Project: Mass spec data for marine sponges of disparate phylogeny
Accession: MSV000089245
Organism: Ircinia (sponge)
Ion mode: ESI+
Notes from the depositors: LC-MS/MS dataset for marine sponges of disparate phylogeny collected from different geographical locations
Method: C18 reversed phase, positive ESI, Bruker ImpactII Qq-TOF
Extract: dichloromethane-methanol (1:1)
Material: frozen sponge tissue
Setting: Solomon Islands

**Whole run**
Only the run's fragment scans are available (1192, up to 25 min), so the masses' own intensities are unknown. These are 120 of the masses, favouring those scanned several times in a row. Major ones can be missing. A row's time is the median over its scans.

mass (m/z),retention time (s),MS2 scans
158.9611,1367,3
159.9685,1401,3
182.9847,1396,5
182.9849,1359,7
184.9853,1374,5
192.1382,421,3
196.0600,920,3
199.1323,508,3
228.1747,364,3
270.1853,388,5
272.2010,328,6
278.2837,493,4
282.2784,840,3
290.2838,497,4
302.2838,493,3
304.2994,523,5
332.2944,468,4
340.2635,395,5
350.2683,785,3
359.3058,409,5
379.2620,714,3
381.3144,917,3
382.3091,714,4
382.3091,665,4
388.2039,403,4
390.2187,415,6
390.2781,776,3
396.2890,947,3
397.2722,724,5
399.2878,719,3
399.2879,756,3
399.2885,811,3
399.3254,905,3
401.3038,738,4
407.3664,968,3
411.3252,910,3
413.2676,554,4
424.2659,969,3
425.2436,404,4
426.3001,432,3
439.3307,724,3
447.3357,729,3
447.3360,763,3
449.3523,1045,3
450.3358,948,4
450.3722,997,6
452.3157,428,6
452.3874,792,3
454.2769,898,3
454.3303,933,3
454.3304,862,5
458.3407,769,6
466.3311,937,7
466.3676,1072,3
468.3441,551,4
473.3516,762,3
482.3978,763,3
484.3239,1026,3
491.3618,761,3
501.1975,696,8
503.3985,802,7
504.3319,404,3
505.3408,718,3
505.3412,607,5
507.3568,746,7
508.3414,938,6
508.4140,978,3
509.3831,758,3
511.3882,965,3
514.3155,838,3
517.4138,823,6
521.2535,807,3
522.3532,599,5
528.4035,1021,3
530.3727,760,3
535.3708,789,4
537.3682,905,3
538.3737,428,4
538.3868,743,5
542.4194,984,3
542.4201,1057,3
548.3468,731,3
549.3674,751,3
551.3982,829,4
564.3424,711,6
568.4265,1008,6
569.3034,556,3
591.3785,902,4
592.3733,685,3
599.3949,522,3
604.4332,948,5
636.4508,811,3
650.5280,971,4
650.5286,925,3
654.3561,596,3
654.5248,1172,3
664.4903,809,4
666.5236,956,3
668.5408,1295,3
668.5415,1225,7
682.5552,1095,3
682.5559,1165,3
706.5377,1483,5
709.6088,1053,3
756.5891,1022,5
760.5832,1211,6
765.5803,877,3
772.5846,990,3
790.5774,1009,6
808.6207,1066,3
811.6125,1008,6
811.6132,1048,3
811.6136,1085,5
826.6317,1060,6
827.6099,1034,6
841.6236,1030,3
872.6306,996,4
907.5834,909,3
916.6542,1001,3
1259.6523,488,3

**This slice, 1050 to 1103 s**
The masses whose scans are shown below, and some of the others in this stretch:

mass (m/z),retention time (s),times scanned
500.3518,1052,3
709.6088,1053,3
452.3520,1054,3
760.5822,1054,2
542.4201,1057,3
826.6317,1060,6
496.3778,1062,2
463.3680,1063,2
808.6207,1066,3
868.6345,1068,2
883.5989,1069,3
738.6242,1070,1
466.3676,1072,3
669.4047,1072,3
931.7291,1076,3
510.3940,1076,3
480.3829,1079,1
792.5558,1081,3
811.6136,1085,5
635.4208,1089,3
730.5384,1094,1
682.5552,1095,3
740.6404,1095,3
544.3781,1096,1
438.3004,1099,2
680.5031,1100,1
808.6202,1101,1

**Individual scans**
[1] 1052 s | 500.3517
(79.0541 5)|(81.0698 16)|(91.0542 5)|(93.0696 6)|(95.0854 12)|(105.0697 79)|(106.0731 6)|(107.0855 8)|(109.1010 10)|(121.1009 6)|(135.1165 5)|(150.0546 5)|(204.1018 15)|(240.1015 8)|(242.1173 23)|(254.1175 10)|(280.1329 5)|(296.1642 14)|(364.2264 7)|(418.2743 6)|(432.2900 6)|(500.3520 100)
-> Formula candidates: C34H46NO2+, score 0.81. If C34H46NO2+: assigned product ions: 432.2900 C29H38NO2+, 418.2743 C28H36NO2+, 364.2264 C24H30NO2+, 296.1642 C19H22NO2+, 280.1329 C18H18NO2+, 254.1175 C16H16NO2+, 242.1173 C15H16NO2+, 240.1015 C15H14NO2+, 204.1018 C12H14NO2+, 150.0546 C8H8NO2+, 135.1165 C10H15+, 121.1009 C9H13+, 109.1010 C8H13+, 107.0855 C8H11+, 105.0697 C8H9+, 95.0854 C7H11+, 93.0696 C7H9+, 91.0542 C7H7+, 81.0698 C6H9+, 79.0541 C6H7+. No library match.

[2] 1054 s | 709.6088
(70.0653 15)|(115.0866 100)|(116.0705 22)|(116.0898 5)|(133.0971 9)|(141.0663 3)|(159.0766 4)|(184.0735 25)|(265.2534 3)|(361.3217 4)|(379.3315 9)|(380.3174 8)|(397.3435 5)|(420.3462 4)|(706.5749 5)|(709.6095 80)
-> Tentative composition C42H81N2O6+. Confidence 0.65.
Fragment ions: 70.0653: C4H8N+; 115.0866: C5H11N2O+; 116.0705: C5H10NO2+; 133.0971: C5H13N2O2+; 159.0766: C6H11N2O3+; 379.3315: C23H43N2O2+; 709.6095: C42H81N2O6+ (precursor)
Structure candidates for C42H80N2O6 [M+H]+, most likely first: CCCCCCCCCCCCCCCC(CC(=O)NC(CCCN)C(=O)O)OC(=O)CC(O)CCCCCCCC1CC1CCCCCC 0.44; other 0.56

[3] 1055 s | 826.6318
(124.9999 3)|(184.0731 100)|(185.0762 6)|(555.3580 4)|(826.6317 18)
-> The ion is C47H89NO8P+. Confidence 0.99.
Fragment ions: 184.0731: C5H15NO4P+; 826.6317: C47H89NO8P+ (precursor)

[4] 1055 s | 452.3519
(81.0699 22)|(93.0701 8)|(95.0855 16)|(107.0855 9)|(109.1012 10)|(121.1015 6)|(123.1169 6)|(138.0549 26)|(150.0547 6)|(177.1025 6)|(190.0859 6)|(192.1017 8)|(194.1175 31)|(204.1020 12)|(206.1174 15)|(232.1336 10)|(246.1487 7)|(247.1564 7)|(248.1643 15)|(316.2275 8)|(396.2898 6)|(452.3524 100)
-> The ion is best explained as C30H46NO2+.
Fragment ions: 81.0699: C6H9+; 93.0701: C7H9+; 95.0855: C7H11+; 107.0855: C8H11+; 109.1012: C8H13+; 121.1015: C9H13+; 123.1169: C9H15+; 138.0549: C7H8NO2+; 150.0547: C8H8NO2+; 190.0859: C11H12NO2+; 192.1017: C11H14NO2+; 194.1175: C11H16NO2+; 204.1020: C12H14NO2+; 206.1174: C12H16NO2+; 232.1336: C14H18NO2+; 246.1487: C15H20NO2+; 247.1564: C15H21NO2+•; 248.1643: C15H22NO2+; 316.2275: C20H30NO2+; 396.2898: C26H38NO2+; 452.3524: C30H46NO2+ (precursor)

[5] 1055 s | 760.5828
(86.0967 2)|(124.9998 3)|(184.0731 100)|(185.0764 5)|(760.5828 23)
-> Fragments are those of a phosphatidylcholine. Mass fits PC 34:1, C42H82NO8P, as [M+H]+.
Fragment ions: 184.0731: C5H15NO4P+; 760.5828: C42H83NO8P+ (precursor)

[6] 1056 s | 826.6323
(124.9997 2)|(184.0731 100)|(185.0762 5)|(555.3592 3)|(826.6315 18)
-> The ion is C47H89NO8P+. Confidence 0.99.
Fragment ions: 184.0731: C5H15NO4P+; 826.6315: C47H89NO8P+ (precursor)

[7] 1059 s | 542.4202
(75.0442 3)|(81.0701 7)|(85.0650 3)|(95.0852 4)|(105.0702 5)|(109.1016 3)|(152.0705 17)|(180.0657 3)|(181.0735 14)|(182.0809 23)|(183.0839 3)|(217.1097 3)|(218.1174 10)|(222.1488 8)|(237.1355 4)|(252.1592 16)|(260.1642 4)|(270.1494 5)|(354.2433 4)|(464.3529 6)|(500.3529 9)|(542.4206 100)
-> Formula candidates: C34H56NO4+, score 0.75. If C34H56NO4+: assigned product ions: 464.3529 C31H46NO2+, 354.2433 C23H32NO2+, 270.1494 C17H20NO2+, 260.1642 C16H22NO2+, 252.1592 C14H22NO3+, 222.1488 C13H20NO2+, 218.1174 C13H16NO2+, 182.0809 C9H12NO3+, 180.0657 C9H10NO3+, 152.0705 C8H10NO2+, 109.1016 C8H13+, 105.0702 C8H9+, 95.0852 C7H11+, 85.0650 C5H9O+, 81.0701 C6H9+, 75.0442 C3H7O2+. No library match.

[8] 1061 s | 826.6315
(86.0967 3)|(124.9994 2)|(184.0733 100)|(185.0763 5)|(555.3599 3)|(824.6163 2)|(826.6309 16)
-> The ion is C47H89NO8P+. Confidence 0.99. Class: Glycerophospholipids.
Fragment ions: 184.0733: C5H15NO4P+; 826.6309: C47H89NO8P+ (precursor)

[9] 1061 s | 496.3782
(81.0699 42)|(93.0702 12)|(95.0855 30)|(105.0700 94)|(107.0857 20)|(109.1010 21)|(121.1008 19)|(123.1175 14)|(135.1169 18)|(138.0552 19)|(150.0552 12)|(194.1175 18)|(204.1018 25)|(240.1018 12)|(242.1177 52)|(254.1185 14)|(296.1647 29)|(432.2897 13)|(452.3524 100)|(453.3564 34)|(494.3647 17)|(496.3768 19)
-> Tentative composition C32H50NO3+. Confidence 0.63.
Fragment ions: 81.0699: C6H9+; 93.0702: C7H9+; 95.0855: C7H11+; 105.0700: C8H9+; 107.0857: C8H11+; 109.1010: C8H13+; 121.1008: C9H13+; 123.1175: C9H15+; 135.1169: C10H15+; 138.0552: C7H8NO2+; 150.0552: C8H8NO2+; 194.1175: C11H16NO2+; 204.1018: C12H14NO2+; 240.1018: C15H14NO2+; 242.1177: C15H16NO2+; 296.1647: C19H22NO2+; 452.3524: C30H46NO2+; 496.3768: C32H50NO3+ (precursor)

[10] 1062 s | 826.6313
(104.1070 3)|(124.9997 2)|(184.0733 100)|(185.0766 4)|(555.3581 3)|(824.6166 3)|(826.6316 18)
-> The ion is C47H89NO8P+. Confidence 0.99.
Fragment ions: 184.0733: C5H15NO4P+; 826.6316: C47H89NO8P+ (precursor)

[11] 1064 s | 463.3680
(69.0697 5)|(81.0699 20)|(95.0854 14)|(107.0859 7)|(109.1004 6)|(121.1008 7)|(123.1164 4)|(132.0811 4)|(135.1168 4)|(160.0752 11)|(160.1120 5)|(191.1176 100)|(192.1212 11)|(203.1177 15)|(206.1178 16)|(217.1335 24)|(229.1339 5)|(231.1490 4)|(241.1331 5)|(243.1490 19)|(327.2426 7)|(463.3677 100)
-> Formula candidates: C31H47N2O+, score 0.57. Top candidate: [M+H]+ of C31H46N2O. If C31H47N2O+: assigned product ions: 327.2426 C21H31N2O+, 243.1490 C15H19N2O+, 241.1331 C15H17N2O+, 231.1490 C14H19N2O+, 229.1339 C14H17N2O+, 217.1335 C13H17N2O+, 203.1177 C12H15N2O+, 191.1176 C11H15N2O+, 160.1120 C11H14N+, 160.0752 C10H10NO+, 135.1168 C10H15+, 132.0811 C9H10N+, 123.1164 C9H15+, 121.1008 C9H13+, 109.1004 C8H13+, 107.0859 C8H11+, 95.0854 C7H11+, 81.0699 C6H9+, 69.0697 C5H9+. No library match.

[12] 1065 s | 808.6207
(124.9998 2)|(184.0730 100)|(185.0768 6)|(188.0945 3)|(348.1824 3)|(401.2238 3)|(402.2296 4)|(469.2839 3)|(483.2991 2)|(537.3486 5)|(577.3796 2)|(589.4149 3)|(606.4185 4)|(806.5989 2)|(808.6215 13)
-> Tentative composition C47H87NO7P+. Confidence 0.87.
Fragment ions: 184.0730: C5H15NO4P+; 808.6215: C47H87NO7P+ (precursor)

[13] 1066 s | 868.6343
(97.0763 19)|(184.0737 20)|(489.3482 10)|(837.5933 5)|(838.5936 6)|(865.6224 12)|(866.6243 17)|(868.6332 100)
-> Losses from the precursor: CH5N to 837.5933. Low-mass fragments fit 97.0763 C5H9N2+. No confident formula. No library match.

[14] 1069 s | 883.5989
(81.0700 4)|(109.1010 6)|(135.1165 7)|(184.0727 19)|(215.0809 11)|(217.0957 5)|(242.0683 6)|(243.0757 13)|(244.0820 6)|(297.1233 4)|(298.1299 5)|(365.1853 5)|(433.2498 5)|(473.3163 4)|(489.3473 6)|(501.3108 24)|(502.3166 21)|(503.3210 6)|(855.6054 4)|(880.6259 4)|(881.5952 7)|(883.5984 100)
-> Losses from the precursor: CO to 855.6054. Low-mass fragments fit 135.1165 C10H15+, 109.1010 C8H13+, 81.0700 C6H9+. No confident formula. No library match.

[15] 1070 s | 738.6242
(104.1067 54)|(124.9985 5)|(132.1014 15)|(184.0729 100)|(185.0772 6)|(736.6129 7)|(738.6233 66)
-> Low-mass fragments fit 132.1014 C6H14NO2+, 104.1067 C5H14NO+. Possible markers: 104.1067 (choline). No confident formula. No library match.

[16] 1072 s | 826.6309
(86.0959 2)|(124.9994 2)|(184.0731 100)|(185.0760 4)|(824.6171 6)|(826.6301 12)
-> The ion is C47H89NO8P+. Confidence 0.99. Class: Glycerophospholipids.
Fragment ions: 184.0731: C5H15NO4P+; 826.6301: C47H89NO8P+ (precursor)

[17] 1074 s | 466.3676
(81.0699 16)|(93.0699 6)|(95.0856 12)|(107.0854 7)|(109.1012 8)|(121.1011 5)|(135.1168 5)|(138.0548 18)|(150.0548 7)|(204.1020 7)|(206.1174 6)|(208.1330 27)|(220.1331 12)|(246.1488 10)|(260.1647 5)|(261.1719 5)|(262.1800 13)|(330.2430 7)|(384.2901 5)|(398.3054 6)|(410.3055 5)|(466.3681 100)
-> Formula only (level 4): ion C31H48NO2+; adduct uncertain.
Fragment ions: 81.0699: C6H9+; 93.0699: C7H9+; 95.0856: C7H11+; 107.0854: C8H11+; 109.1012: C8H13+; 121.1011: C9H13+; 135.1168: C10H15+; 138.0548: C7H8NO2+; 150.0548: C8H8NO2+; 204.1020: C12H14NO2+; 206.1174: C12H16NO2+; 208.1330: C12H18NO2+; 220.1331: C13H18NO2+; 246.1488: C15H20NO2+; 260.1647: C16H22NO2+; 261.1719: C16H23NO2+•; 262.1800: C16H24NO2+; 330.2430: C21H32NO2+; 384.2901: C25H38NO2+; 398.3054: C26H40NO2+; 410.3055: C27H40NO2+; 466.3681: C31H48NO2+ (precursor)

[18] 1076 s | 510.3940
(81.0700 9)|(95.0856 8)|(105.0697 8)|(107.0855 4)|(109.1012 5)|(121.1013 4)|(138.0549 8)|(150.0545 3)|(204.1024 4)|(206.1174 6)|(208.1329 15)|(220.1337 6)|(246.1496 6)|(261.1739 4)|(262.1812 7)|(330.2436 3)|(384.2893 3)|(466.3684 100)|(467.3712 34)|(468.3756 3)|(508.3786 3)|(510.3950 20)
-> Low-mass fragments fit 138.0549 C7H8NO2+, 105.0697 C8H9+, 95.0856 C7H11+, 81.0700 C6H9+. No confident formula. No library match.

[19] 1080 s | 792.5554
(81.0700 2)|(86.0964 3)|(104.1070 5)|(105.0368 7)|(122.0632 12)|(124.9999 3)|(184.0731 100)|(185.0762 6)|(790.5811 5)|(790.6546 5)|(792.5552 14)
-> The ion is C45H79NO8P+. Confidence 0.99.
Fragment ions: 104.1070: C5H14NO+; 184.0731: C5H15NO4P+; 792.5552: C45H79NO8P+ (precursor)

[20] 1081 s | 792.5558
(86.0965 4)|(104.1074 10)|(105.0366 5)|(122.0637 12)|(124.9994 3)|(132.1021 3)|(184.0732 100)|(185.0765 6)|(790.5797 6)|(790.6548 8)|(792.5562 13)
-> The ion is C45H79NO8P+. Confidence 0.99.
Fragment ions: 104.1074: C5H14NO+; 184.0732: C5H15NO4P+; 792.5562: C45H79NO8P+ (precursor)

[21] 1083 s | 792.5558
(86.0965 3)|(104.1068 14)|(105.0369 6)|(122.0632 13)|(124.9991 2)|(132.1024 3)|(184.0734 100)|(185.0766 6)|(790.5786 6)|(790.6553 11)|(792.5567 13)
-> The ion is C45H79NO8P+. Confidence 0.99.
Fragment ions: 104.1068: C5H14NO+; 184.0734: C5H15NO4P+; 792.5567: C45H79NO8P+ (precursor)

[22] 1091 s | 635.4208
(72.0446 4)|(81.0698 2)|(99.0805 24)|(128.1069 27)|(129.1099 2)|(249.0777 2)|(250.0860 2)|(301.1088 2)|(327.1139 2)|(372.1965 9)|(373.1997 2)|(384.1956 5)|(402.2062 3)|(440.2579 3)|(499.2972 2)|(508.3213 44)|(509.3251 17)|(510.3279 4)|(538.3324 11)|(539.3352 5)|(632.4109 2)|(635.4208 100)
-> Low-mass fragments fit 128.1069 C7H14NO+, 99.0805 C6H11O+, 72.0446 C3H6NO+. No confident formula. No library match.

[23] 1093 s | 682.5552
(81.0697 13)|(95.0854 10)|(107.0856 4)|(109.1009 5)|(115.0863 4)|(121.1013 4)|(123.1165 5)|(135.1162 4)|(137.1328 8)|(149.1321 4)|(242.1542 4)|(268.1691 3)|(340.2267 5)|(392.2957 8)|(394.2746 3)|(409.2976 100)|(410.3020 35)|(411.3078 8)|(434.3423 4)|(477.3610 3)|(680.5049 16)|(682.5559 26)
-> Low-mass fragments fit 137.1328 C10H17+, 109.1009 C8H13+, 95.0854 C7H11+, 81.0697 C6H9+. No confident formula. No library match.

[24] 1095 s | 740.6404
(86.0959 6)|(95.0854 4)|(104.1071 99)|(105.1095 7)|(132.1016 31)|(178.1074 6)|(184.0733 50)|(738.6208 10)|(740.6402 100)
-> Formula candidates: C44H86NO7+, score 0.53. Top candidate: [M+H]+ of C44H85NO7. If C44H86NO7+: assigned ions: 178.1074 C7H16NO4+, 132.1016 C6H14NO2+, 104.1071 C5H14NO+, 95.0854 C7H11+, 86.0959 C5H12N+. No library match.

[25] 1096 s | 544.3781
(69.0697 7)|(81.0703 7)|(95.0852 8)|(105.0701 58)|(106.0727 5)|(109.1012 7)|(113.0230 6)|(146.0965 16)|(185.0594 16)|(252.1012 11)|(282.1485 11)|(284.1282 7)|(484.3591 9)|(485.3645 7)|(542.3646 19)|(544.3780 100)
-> Low-mass fragments fit 146.0965 C10H12N+, 113.0230 C5H5O3+, 109.1012 C8H13+, 105.0701 C8H9+, 95.0852 C7H11+, 81.0703 C6H9+, 69.0697 C5H9+. No confident formula. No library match.

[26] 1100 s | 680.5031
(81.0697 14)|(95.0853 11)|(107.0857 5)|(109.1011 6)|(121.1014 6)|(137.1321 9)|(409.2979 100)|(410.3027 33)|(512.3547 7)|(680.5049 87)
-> Low-mass fragments fit 137.1321 C10H17+, 121.1014 C9H13+, 109.1011 C8H13+, 107.0857 C8H11+, 95.0853 C7H11+, 81.0697 C6H9+. Formula candidates: C46H66NO3+, score 0.42. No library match.

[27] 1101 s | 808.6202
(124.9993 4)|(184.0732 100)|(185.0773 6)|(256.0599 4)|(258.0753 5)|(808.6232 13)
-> Tentative composition C47H87NO7P+. Confidence 0.81.
Fragment ions: 184.0732: C5H15NO4P+; 256.0599: C14H10NO4+; 258.0753: C14H12NO4+; 808.6232: C47H87NO7P+ (precursor)

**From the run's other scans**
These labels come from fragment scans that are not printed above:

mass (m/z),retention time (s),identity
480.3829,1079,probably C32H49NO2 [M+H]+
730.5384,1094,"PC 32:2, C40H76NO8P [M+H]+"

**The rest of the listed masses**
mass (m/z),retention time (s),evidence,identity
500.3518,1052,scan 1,no label
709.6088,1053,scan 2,tentatively C42H81N2O6+
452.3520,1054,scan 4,C30H46NO2+
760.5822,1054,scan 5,"PC 34:1, C42H82NO8P [M+H]+"
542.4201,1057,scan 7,no label
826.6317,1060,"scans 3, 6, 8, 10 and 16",C47H89NO8P+
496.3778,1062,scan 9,tentatively C32H50NO3+
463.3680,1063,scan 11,no label
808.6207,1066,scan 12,tentatively C47H87NO7P+
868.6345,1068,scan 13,no label
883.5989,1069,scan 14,no label
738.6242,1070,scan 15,no label
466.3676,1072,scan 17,C31H48NO2+
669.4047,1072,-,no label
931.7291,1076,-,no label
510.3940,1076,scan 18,no label
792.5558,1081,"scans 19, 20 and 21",C45H79NO8P+
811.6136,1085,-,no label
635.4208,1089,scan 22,no label
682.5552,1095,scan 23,no label
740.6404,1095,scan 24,no label
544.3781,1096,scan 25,no label
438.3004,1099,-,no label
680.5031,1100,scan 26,no label
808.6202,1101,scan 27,tentatively C47H87NO7P+